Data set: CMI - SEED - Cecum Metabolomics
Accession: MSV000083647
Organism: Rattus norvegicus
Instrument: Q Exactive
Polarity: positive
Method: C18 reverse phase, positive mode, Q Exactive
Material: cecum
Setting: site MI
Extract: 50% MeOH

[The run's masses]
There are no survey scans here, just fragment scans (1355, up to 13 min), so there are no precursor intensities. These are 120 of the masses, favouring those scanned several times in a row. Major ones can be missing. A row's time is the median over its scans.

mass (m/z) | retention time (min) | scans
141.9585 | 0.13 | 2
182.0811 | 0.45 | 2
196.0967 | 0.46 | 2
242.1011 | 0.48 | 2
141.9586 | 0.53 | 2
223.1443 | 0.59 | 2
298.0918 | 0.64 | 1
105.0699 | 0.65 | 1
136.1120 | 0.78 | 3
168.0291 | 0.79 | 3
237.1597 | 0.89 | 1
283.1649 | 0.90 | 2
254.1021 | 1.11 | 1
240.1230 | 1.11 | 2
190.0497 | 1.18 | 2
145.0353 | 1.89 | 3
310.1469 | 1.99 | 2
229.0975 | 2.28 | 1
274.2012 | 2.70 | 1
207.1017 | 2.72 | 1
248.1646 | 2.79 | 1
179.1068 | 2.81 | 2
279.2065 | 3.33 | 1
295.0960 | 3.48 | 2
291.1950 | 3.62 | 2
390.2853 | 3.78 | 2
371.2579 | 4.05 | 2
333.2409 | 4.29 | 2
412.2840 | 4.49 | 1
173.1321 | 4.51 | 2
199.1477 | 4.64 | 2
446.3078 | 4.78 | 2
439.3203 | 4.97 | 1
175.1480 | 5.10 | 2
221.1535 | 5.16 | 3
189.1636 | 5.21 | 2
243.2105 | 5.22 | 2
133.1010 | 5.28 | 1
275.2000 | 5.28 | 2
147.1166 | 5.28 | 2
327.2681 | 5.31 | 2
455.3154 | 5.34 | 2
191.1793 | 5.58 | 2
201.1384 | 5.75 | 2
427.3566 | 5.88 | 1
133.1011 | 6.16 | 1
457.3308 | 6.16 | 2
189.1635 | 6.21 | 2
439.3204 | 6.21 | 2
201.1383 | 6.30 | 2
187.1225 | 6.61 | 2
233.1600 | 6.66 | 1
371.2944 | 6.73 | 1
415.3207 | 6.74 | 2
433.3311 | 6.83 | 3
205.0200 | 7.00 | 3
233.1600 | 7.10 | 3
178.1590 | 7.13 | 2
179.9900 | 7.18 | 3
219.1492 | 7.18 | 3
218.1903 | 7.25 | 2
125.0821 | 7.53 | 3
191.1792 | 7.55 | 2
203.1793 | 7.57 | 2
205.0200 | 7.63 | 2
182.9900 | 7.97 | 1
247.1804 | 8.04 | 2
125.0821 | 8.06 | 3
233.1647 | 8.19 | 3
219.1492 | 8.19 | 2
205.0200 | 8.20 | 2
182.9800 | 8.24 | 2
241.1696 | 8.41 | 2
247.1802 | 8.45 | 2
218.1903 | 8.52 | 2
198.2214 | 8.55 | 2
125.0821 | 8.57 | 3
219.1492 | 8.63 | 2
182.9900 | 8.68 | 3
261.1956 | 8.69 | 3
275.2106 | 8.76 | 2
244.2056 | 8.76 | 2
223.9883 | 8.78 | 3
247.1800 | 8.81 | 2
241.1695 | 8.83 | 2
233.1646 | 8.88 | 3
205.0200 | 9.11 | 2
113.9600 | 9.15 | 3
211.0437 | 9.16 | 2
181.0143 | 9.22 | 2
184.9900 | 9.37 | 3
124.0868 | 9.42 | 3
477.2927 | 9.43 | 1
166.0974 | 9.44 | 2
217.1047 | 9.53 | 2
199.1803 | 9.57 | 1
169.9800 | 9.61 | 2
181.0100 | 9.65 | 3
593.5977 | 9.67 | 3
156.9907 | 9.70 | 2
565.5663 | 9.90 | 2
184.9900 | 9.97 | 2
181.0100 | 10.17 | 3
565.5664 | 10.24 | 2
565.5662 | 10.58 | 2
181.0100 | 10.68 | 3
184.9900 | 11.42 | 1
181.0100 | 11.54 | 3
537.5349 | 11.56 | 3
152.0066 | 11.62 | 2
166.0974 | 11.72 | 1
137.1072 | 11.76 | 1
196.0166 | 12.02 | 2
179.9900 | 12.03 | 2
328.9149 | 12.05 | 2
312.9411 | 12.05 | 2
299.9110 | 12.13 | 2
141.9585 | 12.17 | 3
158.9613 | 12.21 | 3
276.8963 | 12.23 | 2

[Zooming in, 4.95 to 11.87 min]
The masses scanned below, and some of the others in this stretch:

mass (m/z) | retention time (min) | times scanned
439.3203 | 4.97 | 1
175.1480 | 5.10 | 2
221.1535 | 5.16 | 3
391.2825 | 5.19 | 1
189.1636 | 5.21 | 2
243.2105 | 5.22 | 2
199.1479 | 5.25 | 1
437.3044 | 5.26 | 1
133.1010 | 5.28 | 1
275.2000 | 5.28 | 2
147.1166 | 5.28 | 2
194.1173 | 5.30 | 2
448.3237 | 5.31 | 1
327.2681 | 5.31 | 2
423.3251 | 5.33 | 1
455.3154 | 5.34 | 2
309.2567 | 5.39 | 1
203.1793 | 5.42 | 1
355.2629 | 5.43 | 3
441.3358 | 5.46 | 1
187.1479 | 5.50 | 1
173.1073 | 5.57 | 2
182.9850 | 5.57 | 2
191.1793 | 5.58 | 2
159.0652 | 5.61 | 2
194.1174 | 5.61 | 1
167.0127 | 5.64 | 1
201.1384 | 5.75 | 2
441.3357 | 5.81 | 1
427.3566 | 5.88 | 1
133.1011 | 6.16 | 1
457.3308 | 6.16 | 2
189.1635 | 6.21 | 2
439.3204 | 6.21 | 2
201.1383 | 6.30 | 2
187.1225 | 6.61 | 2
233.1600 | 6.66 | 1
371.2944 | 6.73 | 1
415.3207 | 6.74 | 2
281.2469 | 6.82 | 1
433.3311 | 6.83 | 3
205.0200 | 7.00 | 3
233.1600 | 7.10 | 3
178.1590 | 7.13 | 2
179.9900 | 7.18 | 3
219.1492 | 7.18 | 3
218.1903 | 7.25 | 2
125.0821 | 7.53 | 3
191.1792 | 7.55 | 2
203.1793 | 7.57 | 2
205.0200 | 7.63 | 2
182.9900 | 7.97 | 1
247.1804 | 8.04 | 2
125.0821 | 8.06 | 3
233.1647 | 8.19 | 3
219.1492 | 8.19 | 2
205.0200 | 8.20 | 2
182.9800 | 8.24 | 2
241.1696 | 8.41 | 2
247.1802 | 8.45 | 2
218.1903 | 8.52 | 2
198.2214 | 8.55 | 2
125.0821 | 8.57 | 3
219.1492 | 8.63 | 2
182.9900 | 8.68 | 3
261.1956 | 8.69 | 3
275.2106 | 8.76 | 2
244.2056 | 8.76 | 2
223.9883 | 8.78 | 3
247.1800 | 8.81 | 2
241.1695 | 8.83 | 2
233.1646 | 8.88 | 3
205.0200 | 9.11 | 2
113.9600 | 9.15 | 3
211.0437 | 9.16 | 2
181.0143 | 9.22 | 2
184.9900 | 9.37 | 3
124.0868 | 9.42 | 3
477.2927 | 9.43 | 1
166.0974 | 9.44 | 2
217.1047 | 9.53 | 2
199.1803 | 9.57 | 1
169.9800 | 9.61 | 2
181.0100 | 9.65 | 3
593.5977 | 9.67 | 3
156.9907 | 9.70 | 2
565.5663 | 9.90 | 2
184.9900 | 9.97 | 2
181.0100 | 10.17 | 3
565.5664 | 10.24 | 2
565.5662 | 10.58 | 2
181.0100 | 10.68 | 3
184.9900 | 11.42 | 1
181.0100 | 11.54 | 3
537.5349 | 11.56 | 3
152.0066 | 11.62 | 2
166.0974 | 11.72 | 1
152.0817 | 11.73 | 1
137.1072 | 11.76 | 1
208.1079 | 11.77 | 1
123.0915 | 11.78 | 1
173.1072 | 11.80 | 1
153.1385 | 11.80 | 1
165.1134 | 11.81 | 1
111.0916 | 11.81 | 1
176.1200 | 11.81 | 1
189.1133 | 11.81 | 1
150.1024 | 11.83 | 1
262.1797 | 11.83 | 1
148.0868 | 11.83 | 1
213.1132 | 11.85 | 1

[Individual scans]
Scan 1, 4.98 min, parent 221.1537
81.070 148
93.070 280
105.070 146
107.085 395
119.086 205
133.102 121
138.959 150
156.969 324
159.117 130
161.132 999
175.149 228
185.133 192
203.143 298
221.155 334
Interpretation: C14H21O2+; most likely C14H20O2 as [M+H]+. No structure assigned.
Ranked candidates for C14H20O2 [M+H]+: C=C1CCCC2(C)CC3OC(=O)CC3CC12, p=10% | other, p=90%
Assigned peaks: 221.155: precursor | 203.143: C14H19O+ | 185.133: C14H17+ | 175.149: C13H19+ | 161.132: C12H17+ | 159.117: C12H15+ | 133.102: C10H13+ | 119.086: C9H11+ | 107.085: C8H11+ | 105.070: C8H9+ | 93.070: C7H9+ | 81.070: C6H9+

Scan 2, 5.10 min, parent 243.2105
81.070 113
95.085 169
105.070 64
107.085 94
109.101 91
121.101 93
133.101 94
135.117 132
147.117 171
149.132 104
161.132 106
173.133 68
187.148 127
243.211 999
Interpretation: Ion formula C18H27+; adduct and structure open.
Assigned peaks: 243.211: precursor | 187.148: C14H19+ | 173.133: C13H17+ | 161.132: C12H17+ | 149.132: C11H17+ | 147.117: C11H15+ | 135.117: C10H15+ | 133.101: C10H13+ | 121.101: C9H13+ | 109.101: C8H13+ | 107.085: C8H11+ | 105.070: C8H9+ | 95.085: C7H11+ | 81.070: C6H9+

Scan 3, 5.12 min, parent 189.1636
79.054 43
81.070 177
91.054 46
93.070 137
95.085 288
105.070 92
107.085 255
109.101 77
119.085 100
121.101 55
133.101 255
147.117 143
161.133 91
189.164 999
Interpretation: Ion formula C14H21+; adduct and structure open.
Assigned peaks: 189.164: precursor | 161.133: C12H17+ | 147.117: C11H15+ | 133.101: C10H13+ | 121.101: C9H13+ | 119.085: C9H11+ | 109.101: C8H13+ | 107.085: C8H11+ | 105.070: C8H9+ | 95.085: C7H11+ | 93.070: C7H9+ | 91.054: C7H7+ | 81.070: C6H9+ | 79.054: C6H7+

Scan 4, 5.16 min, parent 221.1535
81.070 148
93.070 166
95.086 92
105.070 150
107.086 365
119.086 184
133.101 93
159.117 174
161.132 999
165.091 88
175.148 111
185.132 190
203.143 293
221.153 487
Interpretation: Ion formula C14H21O2+; adduct and structure open.
Assigned peaks: 221.153: precursor | 203.143: C14H19O+ | 185.132: C14H17+ | 175.148: C13H19+ | 165.091: C10H13O2+ | 161.132: C12H17+ | 159.117: C12H15+ | 133.101: C10H13+ | 119.086: C9H11+ | 107.086: C8H11+ | 105.070: C8H9+ | 95.086: C7H11+ | 93.070: C7H9+ | 81.070: C6H9+

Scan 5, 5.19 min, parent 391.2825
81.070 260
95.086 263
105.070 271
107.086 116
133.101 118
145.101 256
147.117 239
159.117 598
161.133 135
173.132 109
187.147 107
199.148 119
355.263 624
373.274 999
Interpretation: C24H39O4+; most likely C24H38O4 as [M+H]+. No structure assigned.
Ranked candidates for C24H38O4 [M+H]+: CC(CCC(=O)O)C1CCC2C3CC(=O)C4CC(O)CCC4(C)C3CCC12C, p=9% | 3beta,7beta-Dihydroxychol-5-en-24-oic Acid, CC(CCC(=O)O)C1CCC2C3C(O)C=C4CC(O)CCC4(C)C3CCC12C, p=5% | other, p=86%
Assigned peaks: 373.274: C24H37O3+ | 355.263: C24H35O2+ | 199.148: C15H19+ | 187.147: C14H19+ | 173.132: C13H17+ | 161.133: C12H17+ | 159.117: C12H15+ | 147.117: C11H15+ | 145.101: C11H13+ | 133.101: C10H13+ | 107.086: C8H11+ | 105.070: C8H9+ | 95.086: C7H11+ | 81.070: C6H9+

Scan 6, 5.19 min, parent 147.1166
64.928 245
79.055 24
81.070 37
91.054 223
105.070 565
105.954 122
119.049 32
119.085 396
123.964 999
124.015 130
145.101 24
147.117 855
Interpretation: Ion formula probably C11H15+.

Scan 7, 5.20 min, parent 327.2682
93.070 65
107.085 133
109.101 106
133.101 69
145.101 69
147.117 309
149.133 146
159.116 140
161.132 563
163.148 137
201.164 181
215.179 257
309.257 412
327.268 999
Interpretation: Ion formula C23H35O+; adduct and structure open.
Ranked candidates for C23H34O [M+H]+: C=C1C=CCC23CCC4C(CCC5CC(O)CCC54C)C2CCC13, p=7% | C#CC(C)C1CCC2C3CC=C4CC(O)CCC4(C)C3CCC12C, p=6% | CC1CC(O)CC2CCC3=C4CCC5CCCCC5C4=CCC3C12, p=3% | other, p=84%
Assigned peaks: 327.268: precursor | 309.257: C23H33+ | 215.179: C16H23+ | 201.164: C15H21+ | 163.148: C12H19+ | 161.132: C12H17+ | 159.116: C12H15+ | 149.133: C11H17+ | 147.117: C11H15+ | 145.101: C11H13+ | 133.101: C10H13+ | 109.101: C8H13+ | 107.085: C8H11+ | 93.070: C7H9+

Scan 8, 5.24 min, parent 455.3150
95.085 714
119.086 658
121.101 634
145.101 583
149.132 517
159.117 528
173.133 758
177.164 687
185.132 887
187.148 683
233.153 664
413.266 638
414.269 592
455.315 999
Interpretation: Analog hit: Asiatic Acid | CC1CCC2(C(=O)O)CCC3(C)C(=CCC4C5(C)CC(O)C(O)C(C)(CO)C5CCC43C)C2C1C | [M+H-H2O]+ | delta -16.0313 | -CH4. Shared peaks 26, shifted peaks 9. That gives C29H43O4+. The link is tentative.
Assigned peaks: 455.315: precursor | 187.148: C14H19+ | 185.132: C14H17+ | 177.164: C13H21+ | 173.133: C13H17+ | 159.117: C12H15+ | 149.132: C11H17+ | 145.101: C11H13+ | 121.101: C9H13+ | 119.086: C9H11+ | 95.085: C7H11+

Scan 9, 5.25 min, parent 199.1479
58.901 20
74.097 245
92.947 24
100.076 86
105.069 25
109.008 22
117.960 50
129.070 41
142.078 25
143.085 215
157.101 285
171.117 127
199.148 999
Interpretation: Ion formula C15H19+; adduct and structure open. Possibly formed in the source.
Assigned peaks: 199.148: precursor | 171.117: C13H15+ | 157.101: C12H13+ | 143.085: C11H11+ | 129.070: C10H9+ | 105.069: C8H9+

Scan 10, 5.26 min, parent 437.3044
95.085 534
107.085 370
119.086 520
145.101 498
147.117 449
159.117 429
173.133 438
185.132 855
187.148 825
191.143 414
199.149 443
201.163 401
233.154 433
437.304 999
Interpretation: Ion formula C29H41O3+; adduct and structure open.
Assigned peaks: 437.304: precursor | 233.154: C15H21O2+ | 201.163: C15H21+ | 199.149: C15H19+ | 191.143: C13H19O+ | 187.148: C14H19+ | 185.132: C14H17+ | 173.133: C13H17+ | 159.117: C12H15+ | 147.117: C11H15+ | 145.101: C11H13+ | 119.086: C9H11+ | 107.085: C8H11+ | 95.085: C7H11+

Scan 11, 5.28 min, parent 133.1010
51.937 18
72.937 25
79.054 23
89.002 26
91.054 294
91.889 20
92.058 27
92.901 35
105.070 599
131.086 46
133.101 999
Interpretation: Ion formula C10H13+; adduct and structure open.
Assigned peaks: 133.101: precursor | 105.070: C8H9+ | 91.054: C7H7+

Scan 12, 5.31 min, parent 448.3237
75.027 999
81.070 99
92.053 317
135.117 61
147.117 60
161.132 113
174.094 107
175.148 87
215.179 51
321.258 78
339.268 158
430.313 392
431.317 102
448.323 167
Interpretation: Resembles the [M+H-H2O]+ spectrum of Met-HDCA (CSCCC(NC(=O)CCC(C)C1CCC2C3CC(O)C4CC(O)CCC4(C)C3CCC12C)C(=O)O, m/z 506.3299); the precursor differs by -C2H2O2. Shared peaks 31, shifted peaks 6. That gives C27H46NO2S+. Treat the relationship as a lead only.
Assigned peaks: 448.323: precursor | 430.313: C27H44NOS+ | 339.268: C24H35O+ | 321.258: C24H33+ | 215.179: C16H23+ | 175.148: C13H19+ | 174.094: C8H16NOS+ | 161.132: C12H17+ | 147.117: C11H15+ | 135.117: C10H15+ | 92.053: C3H10NS+ | 81.070: C6H9+ | 75.027: C3H7S+

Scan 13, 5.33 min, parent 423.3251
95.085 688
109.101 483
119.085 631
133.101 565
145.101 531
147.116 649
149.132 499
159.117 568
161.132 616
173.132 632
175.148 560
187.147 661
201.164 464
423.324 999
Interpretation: Level 3: related to the [M+H-H2O]+ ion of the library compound, CC(=CCCC(C)C1CCC2(C)C3=CCC4C(C)(C)C(=O)CCC4(C)C3CCC12C)C(=O)O, with -CH2 (-14.0157 Da). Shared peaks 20, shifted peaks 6. That gives C29H43O2+. Treat the relationship as a lead only.
Assigned peaks: 423.324: precursor | 201.164: C15H21+ | 187.147: C14H19+ | 175.148: C13H19+ | 173.132: C13H17+ | 161.132: C12H17+ | 159.117: C12H15+ | 149.132: C11H17+ | 147.116: C11H15+ | 145.101: C11H13+ | 133.101: C10H13+ | 119.085: C9H11+ | 109.101: C8H13+ | 95.085: C7H11+

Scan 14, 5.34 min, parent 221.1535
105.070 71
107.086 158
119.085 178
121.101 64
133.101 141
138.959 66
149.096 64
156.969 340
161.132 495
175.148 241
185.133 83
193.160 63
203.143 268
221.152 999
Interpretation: C14H21O2+; most likely C14H20O2 as [M+H]+. No structure assigned.
Ranked candidates for C14H20O2 [M+H]+: C=C1CCCC2(C)CC3OC(=O)CC3CC12, p=10% | other, p=90%
Assigned peaks: 221.152: precursor | 203.143: C14H19O+ | 185.133: C14H17+ | 175.148: C13H19+ | 161.132: C12H17+ | 149.096: C10H13O+ | 133.101: C10H13+ | 121.101: C9H13+ | 119.085: C9H11+ | 107.086: C8H11+ | 105.070: C8H9+

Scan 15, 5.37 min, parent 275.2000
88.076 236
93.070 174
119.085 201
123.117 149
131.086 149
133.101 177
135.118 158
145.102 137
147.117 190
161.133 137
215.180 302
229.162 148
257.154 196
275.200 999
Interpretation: Ion formula probably C18H27O2+.
Assigned peaks: 275.200: precursor | 215.180: C16H23+ | 161.133: C12H17+ | 147.117: C11H15+ | 133.101: C10H13+ | 131.086: C10H11+ | 123.117: C9H15+ | 119.085: C9H11+ | 93.070: C7H9+

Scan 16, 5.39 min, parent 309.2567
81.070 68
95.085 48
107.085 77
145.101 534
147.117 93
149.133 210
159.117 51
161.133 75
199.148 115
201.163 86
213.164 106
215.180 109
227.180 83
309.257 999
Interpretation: Ion formula C23H33+; adduct and structure open. Possibly formed in the source.
Assigned peaks: 309.257: precursor | 227.180: C17H23+ | 215.180: C16H23+ | 213.164: C16H21+ | 201.163: C15H21+ | 199.148: C15H19+ | 161.133: C12H17+ | 159.117: C12H15+ | 149.133: C11H17+ | 147.117: C11H15+ | 145.101: C11H13+ | 107.085: C8H11+ | 95.085: C7H11+ | 81.070: C6H9+

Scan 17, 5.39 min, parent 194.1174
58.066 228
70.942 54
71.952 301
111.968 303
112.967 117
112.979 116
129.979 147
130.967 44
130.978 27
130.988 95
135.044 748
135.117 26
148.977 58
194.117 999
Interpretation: C11H16NO2+; most likely C11H16NO2 as [M]+. No structure assigned.

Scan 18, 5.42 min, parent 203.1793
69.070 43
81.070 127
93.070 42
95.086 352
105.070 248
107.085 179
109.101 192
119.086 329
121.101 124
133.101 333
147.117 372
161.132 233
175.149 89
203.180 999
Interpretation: Ion formula C15H23+; adduct and structure open.
Assigned peaks: 203.180: precursor | 175.149: C13H19+ | 161.132: C12H17+ | 147.117: C11H15+ | 133.101: C10H13+ | 121.101: C9H13+ | 119.086: C9H11+ | 109.101: C8H13+ | 107.085: C8H11+ | 105.070: C8H9+ | 95.086: C7H11+ | 93.070: C7H9+ | 81.070: C6H9+ | 69.070: C5H9+

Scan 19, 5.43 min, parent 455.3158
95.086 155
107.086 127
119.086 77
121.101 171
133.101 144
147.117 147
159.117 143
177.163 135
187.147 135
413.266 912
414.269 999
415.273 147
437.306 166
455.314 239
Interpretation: Ion formula C29H43O4+; adduct and structure open. This scan alone may not settle the call.

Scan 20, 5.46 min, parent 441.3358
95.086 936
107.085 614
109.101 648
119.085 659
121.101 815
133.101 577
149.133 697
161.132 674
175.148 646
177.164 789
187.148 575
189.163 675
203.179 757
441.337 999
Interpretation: Level 3: related to the [M+H]+ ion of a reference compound, CC(=CCCC(C)C1CCC2(C)C3=CCC4C(C)(C)C(=O)CCC4(C)C3CCC12C)C(=O)O, with -CH2 (-14.0157 Da). (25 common, 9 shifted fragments) Ion C29H45O3+, neutral C29H44O3. Probably one CH2 fewer (demethylated form or lower homolog); the site is not known. The formula is firmer than the structure.
Assigned peaks: 441.337: precursor | 203.179: C15H23+ | 189.163: C14H21+ | 187.148: C14H19+ | 175.148: C13H19+ | 161.132: C12H17+ | 149.133: C11H17+ | 133.101: C10H13+ | 121.101: C9H13+ | 119.085: C9H11+ | 109.101: C8H13+ | 107.085: C8H11+ | 95.086: C7H11+

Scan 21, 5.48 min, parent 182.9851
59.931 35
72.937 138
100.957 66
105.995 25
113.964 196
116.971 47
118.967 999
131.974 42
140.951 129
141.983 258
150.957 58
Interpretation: Likely inorganic or metal-containing ion.

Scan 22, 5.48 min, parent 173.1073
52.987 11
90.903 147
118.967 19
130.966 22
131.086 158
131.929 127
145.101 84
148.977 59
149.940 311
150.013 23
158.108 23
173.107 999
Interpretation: Likely inorganic or metal-containing ion. This scan alone may not settle the call.

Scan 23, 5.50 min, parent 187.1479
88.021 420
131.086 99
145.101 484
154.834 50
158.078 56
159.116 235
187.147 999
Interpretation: Ion formula C14H19+; adduct and structure open.
Assigned peaks: 187.147: precursor | 159.116: C12H15+ | 145.101: C11H13+ | 131.086: C10H11+

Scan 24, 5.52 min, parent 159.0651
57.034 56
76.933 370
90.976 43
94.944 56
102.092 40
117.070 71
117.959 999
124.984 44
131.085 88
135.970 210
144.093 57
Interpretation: Likely inorganic or metal-containing ion.

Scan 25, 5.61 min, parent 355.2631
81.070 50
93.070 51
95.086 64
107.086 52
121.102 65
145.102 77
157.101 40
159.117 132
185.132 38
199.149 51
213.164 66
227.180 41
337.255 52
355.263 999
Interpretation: Ion formula C24H35O2+; adduct and structure open. This scan alone may not settle the call.
Ranked candidates: 12-Ketolithocholic acid, CC(CCC(=O)O)C1CCC2C3CCC4CC(O)CCC4(C)C3CC(=O)C12C as [M+H-2H2O]+, p=4% | CC(C=CC(=O)O)C1CCC2C3CCC4=CC=CCC4(C)C3CCC12C as [M+H]+, p=4% | 3a,7k-chenodeoxy-cholic-acid, CC(CCC(=O)O)C1CCC2C3C(=O)CC4CC(O)CCC4(C)C3CCC12C as [M+H-2H2O]+, p=3% | other, p=89%
Assigned peaks: 355.263: precursor | 213.164: C16H21+ | 199.149: C15H19+ | 185.132: C14H17+ | 159.117: C12H15+ | 157.101: C12H13+ | 145.102: C11H13+ | 121.102: C9H13+ | 107.086: C8H11+ | 95.086: C7H11+ | 93.070: C7H9+ | 81.070: C6H9+

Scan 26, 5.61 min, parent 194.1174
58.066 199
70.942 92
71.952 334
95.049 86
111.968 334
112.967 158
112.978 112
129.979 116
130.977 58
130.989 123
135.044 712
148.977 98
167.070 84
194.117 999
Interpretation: C11H16NO2+; most likely C11H16NO2 as [M]+. No structure assigned.

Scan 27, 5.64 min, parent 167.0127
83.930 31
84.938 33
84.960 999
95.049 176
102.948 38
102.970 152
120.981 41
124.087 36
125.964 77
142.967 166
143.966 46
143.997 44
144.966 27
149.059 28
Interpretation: Likely inorganic or metal-containing ion.

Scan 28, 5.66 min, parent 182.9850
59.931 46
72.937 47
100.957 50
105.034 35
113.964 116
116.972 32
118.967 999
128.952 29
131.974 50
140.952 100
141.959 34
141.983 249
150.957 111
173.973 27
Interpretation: Likely inorganic or metal-containing ion.

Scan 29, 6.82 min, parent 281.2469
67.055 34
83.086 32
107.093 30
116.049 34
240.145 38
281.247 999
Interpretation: Ion formula probably C18H33O2+.

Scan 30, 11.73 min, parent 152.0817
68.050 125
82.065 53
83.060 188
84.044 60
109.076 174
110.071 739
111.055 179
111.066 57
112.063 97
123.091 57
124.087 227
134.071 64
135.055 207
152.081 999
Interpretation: Ion formula C7H10N3O+; adduct and structure open.
Assigned peaks: 152.081: precursor | 135.055: C7H7N2O+ | 134.071: C7H8N3+ | 124.087: C6H10N3+ | 111.055: C5H7N2O+ | 110.071: C5H8N3+ | 109.076: C6H9N2+ | 84.044: C4H6NO+ | 83.060: C4H7N2+ | 82.065: C5H8N+ | 68.050: C4H6N+

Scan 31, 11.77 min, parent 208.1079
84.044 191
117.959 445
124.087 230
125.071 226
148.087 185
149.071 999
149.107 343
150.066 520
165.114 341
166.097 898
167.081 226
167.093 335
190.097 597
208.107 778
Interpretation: Ion formula probably C10H14N3O2+.
Ranked candidates for C10H13N3O2 [M+H]+: N-(3-acetamido-5-aminophenyl)acetamide, CC(=O)Nc1cc(N)cc(NC(C)=O)c1, p=10% | N-(3-acetamido-4-aminophenyl)acetamide, CC(=O)Nc1ccc(N)c(NC(C)=O)c1, p=5% | N-(4-acetamido-3-aminophenyl)acetamide, CC(=O)Nc1ccc(NC(C)=O)c(N)c1, p=3% | other, p=82%
Assigned peaks: 208.107: precursor | 190.097: C10H12N3O+ | 167.081: C8H11N2O2+ | 166.097: C8H12N3O+ | 150.066: C7H8N3O+ | 149.107: C9H13N2+ | 149.071: C8H9N2O+ | 148.087: C8H10N3+ | 125.071: C6H9N2O+ | 124.087: C6H10N3+ | 84.044: C4H6NO+

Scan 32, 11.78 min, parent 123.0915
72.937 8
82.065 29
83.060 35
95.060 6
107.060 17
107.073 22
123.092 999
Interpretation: Ion formula C7H11N2+; adduct and structure open.
Assigned peaks: 123.092: precursor | 107.073: C7H9N+• | 107.060: C6H7N2+ | 95.060: C5H7N2+ | 83.060: C4H7N2+ | 82.065: C5H8N+

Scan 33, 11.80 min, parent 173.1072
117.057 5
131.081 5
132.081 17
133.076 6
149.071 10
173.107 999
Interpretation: Ion formula C11H13N2+; adduct and structure open.
Assigned peaks: 173.107: precursor | 133.076: C8H9N2+ | 132.081: C9H10N+ | 117.057: C8H7N+•

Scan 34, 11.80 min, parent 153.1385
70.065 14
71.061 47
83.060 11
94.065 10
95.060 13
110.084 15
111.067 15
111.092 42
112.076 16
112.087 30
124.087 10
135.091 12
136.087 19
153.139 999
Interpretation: Ion formula C9H17N2+; adduct and structure open.
Assigned peaks: 153.139: precursor | 111.092: C6H11N2+ | 95.060: C5H7N2+ | 94.065: C6H8N+ | 83.060: C4H7N2+ | 71.061: C3H7N2+ | 70.065: C4H8N+

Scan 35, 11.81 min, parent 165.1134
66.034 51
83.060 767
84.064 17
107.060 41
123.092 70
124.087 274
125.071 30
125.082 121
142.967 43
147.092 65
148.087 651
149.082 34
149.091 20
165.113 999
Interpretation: Ion formula C8H13N4+; adduct and structure open.
Assigned peaks: 165.113: precursor | 149.082: C7H9N4+ | 148.087: C8H10N3+ | 125.082: C5H9N4+ | 124.087: C6H10N3+ | 123.092: C7H11N2+ | 107.060: C6H7N2+ | 83.060: C4H7N2+ | 66.034: C4H4N+

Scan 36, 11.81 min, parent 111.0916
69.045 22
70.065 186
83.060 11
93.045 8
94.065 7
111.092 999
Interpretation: Ion formula C6H11N2+; adduct and structure open.
Assigned peaks: 111.092: precursor | 83.060: C4H7N2+ | 70.065: C4H8N+ | 69.045: C3H5N2+

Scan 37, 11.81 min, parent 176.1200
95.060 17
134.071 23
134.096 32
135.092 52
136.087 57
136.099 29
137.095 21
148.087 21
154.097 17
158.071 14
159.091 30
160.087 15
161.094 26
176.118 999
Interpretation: Ion formula C10H14N3+; adduct and structure open.
Assigned peaks: 176.118: precursor | 161.094: C9H11N3+• | 160.087: C9H10N3+ | 159.091: C10H11N2+ | 148.087: C8H10N3+ | 137.095: C7H11N3+• | 136.099: C8H12N2+• | 136.087: C7H10N3+ | 135.092: C8H11N2+ | 134.096: C9H12N+ | 134.071: C7H8N3+ | 95.060: C5H7N2+

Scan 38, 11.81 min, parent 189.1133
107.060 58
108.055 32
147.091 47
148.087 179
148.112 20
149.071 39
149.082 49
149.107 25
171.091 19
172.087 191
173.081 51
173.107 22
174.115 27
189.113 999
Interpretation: Ion formula C10H13N4+; adduct and structure open.
Assigned peaks: 189.113: precursor | 172.087: C10H10N3+ | 149.107: C9H13N2+ | 149.082: C7H9N4+ | 148.087: C8H10N3+ | 147.091: C9H11N2+ | 108.055: C5H6N3+ | 107.060: C6H7N2+

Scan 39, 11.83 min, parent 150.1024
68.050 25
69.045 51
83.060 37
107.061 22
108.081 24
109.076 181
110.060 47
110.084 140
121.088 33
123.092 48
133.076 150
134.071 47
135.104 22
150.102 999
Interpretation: Ion formula C8H12N3+; adduct and structure open.
Assigned peaks: 150.102: precursor | 134.071: C7H8N3+ | 133.076: C8H9N2+ | 123.092: C7H11N2+ | 109.076: C6H9N2+ | 108.081: C7H10N+ | 107.061: C6H7N2+ | 83.060: C4H7N2+ | 69.045: C3H5N2+ | 68.050: C4H6N+

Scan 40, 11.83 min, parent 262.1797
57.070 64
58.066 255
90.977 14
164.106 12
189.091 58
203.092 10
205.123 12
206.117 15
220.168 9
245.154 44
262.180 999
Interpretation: Ion formula C16H24NO2+; adduct and structure open.
Assigned peaks: 262.180: precursor | 245.154: C16H21O2+ | 206.117: C12H16NO2+ | 205.123: C13H17O2+ | 189.091: C12H13O2+ | 164.106: C10H14NO+ | 58.066: C3H8N+ | 57.070: C4H9+

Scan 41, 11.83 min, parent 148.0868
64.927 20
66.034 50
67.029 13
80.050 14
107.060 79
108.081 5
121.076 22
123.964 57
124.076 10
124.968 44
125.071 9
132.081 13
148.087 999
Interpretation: Ion formula C8H10N3+; adduct and structure open.
Assigned peaks: 148.087: precursor | 121.076: C7H9N2+ | 108.081: C7H10N+ | 107.060: C6H7N2+ | 80.050: C5H6N+ | 67.029: C3H3N2+ | 66.034: C4H4N+

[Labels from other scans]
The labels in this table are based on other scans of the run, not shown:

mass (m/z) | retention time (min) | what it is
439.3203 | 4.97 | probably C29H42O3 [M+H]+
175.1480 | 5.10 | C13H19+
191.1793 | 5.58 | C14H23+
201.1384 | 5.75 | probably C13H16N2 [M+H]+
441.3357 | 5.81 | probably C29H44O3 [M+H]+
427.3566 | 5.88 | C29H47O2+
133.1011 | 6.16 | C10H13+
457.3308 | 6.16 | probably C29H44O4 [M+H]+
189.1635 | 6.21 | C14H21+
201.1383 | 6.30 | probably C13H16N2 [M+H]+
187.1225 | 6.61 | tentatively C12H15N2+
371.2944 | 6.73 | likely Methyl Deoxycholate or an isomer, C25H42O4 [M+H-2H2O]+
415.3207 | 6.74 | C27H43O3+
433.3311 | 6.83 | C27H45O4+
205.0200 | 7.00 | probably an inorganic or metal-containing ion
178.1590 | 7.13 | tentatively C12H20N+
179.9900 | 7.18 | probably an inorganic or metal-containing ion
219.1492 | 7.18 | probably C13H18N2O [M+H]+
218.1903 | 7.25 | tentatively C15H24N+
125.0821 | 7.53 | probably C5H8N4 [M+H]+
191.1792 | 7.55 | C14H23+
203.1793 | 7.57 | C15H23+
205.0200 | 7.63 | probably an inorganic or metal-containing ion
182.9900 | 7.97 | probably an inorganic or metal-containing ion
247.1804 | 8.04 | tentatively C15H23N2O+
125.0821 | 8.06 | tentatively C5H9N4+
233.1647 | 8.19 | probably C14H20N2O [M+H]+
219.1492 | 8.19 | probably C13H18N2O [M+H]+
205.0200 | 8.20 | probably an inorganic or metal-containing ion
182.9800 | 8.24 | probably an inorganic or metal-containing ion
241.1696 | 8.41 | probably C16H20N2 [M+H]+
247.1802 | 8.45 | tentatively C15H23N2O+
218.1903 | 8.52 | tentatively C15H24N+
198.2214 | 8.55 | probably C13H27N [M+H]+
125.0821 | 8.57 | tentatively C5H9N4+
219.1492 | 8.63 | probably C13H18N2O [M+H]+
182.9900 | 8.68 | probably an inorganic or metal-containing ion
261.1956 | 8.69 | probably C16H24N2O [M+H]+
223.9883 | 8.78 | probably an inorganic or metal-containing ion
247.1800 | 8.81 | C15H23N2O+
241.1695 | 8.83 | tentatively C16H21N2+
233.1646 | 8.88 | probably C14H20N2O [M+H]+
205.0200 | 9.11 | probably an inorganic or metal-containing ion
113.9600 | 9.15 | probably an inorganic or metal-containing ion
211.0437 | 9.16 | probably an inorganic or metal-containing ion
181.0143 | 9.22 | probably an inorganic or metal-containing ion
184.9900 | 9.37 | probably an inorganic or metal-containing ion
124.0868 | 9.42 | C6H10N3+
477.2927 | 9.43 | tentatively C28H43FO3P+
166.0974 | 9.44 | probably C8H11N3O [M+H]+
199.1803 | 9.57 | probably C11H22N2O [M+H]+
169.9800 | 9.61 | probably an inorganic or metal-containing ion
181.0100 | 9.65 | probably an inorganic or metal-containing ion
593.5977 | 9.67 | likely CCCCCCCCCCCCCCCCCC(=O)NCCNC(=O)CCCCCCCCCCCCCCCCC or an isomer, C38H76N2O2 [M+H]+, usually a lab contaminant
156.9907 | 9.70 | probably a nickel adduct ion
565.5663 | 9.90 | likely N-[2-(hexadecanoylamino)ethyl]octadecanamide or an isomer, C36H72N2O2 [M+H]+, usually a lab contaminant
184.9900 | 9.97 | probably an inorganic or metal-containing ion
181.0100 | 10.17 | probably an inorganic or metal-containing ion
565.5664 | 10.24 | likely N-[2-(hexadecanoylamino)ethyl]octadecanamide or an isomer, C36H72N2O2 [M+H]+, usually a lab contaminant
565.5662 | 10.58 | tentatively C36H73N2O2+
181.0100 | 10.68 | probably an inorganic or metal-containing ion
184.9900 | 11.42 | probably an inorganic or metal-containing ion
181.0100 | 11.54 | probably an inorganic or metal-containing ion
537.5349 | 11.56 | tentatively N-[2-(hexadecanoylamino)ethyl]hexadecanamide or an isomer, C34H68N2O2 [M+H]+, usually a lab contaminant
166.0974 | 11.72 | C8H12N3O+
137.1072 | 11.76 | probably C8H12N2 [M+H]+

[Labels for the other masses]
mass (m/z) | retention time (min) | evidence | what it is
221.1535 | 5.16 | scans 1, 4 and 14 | probably C14H20O2 [M+H]+
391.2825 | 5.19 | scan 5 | probably C24H38O4 [M+H]+
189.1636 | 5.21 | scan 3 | C14H21+
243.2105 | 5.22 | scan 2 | C18H27+
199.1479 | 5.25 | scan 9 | C15H19+
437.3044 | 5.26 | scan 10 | C29H41O3+
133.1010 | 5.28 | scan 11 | C10H13+
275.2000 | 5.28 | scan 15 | tentatively C18H27O2+
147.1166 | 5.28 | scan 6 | tentatively C11H15+
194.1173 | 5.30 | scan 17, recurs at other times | probably C11H16NO2 [M]+ (perhaps background, or a peak's tail)
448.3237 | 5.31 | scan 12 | C27H46NO2S+
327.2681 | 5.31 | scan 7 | C23H35O+
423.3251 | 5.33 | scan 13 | C29H43O2+
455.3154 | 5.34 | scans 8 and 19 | C29H43O4+
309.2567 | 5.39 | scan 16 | probably C23H33+
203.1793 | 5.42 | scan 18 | C15H23+
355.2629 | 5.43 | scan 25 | probably C24H35O2+
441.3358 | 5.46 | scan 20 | probably C29H44O3 [M+H]+
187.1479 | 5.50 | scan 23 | C14H19+
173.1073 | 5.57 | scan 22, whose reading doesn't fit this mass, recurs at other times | no label (perhaps background, or a peak's tail)
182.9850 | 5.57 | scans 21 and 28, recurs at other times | probably an inorganic or metal-containing ion (perhaps background, or a peak's tail)
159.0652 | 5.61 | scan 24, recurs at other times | probably an inorganic or metal-containing ion (perhaps background, or a peak's tail)
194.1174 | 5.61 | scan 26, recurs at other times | probably C11H16NO2 [M]+ (perhaps background, or a peak's tail)
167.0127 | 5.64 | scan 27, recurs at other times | probably an inorganic or metal-containing ion (perhaps background, or a peak's tail)
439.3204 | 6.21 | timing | probably [M+H-H2O]+ of the molecule that gives 457.3308 (C29H44O4)
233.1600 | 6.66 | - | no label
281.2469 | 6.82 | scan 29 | tentatively C18H33O2+
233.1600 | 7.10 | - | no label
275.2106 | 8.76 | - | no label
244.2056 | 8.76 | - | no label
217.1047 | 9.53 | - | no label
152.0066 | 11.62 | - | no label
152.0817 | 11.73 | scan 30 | C7H10N3O+
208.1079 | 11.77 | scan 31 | tentatively C10H14N3O2+
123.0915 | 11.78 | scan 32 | C7H11N2+
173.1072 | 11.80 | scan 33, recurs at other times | C11H13N2+ (perhaps background, or a peak's tail)
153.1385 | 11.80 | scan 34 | C9H17N2+
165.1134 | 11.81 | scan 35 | C8H13N4+
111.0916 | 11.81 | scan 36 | C6H11N2+
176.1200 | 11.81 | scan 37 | C10H14N3+
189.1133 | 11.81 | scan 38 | C10H13N4+
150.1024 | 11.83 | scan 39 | C8H12N3+
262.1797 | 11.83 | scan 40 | C16H24NO2+
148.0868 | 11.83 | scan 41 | C8H10N3+
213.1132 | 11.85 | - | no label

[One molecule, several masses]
- At 6.16 min, 2 masses probably come from one molecule, C29H44O4: 457.3308 [M+H]+ and 439.3204 [M+H-H2O]+.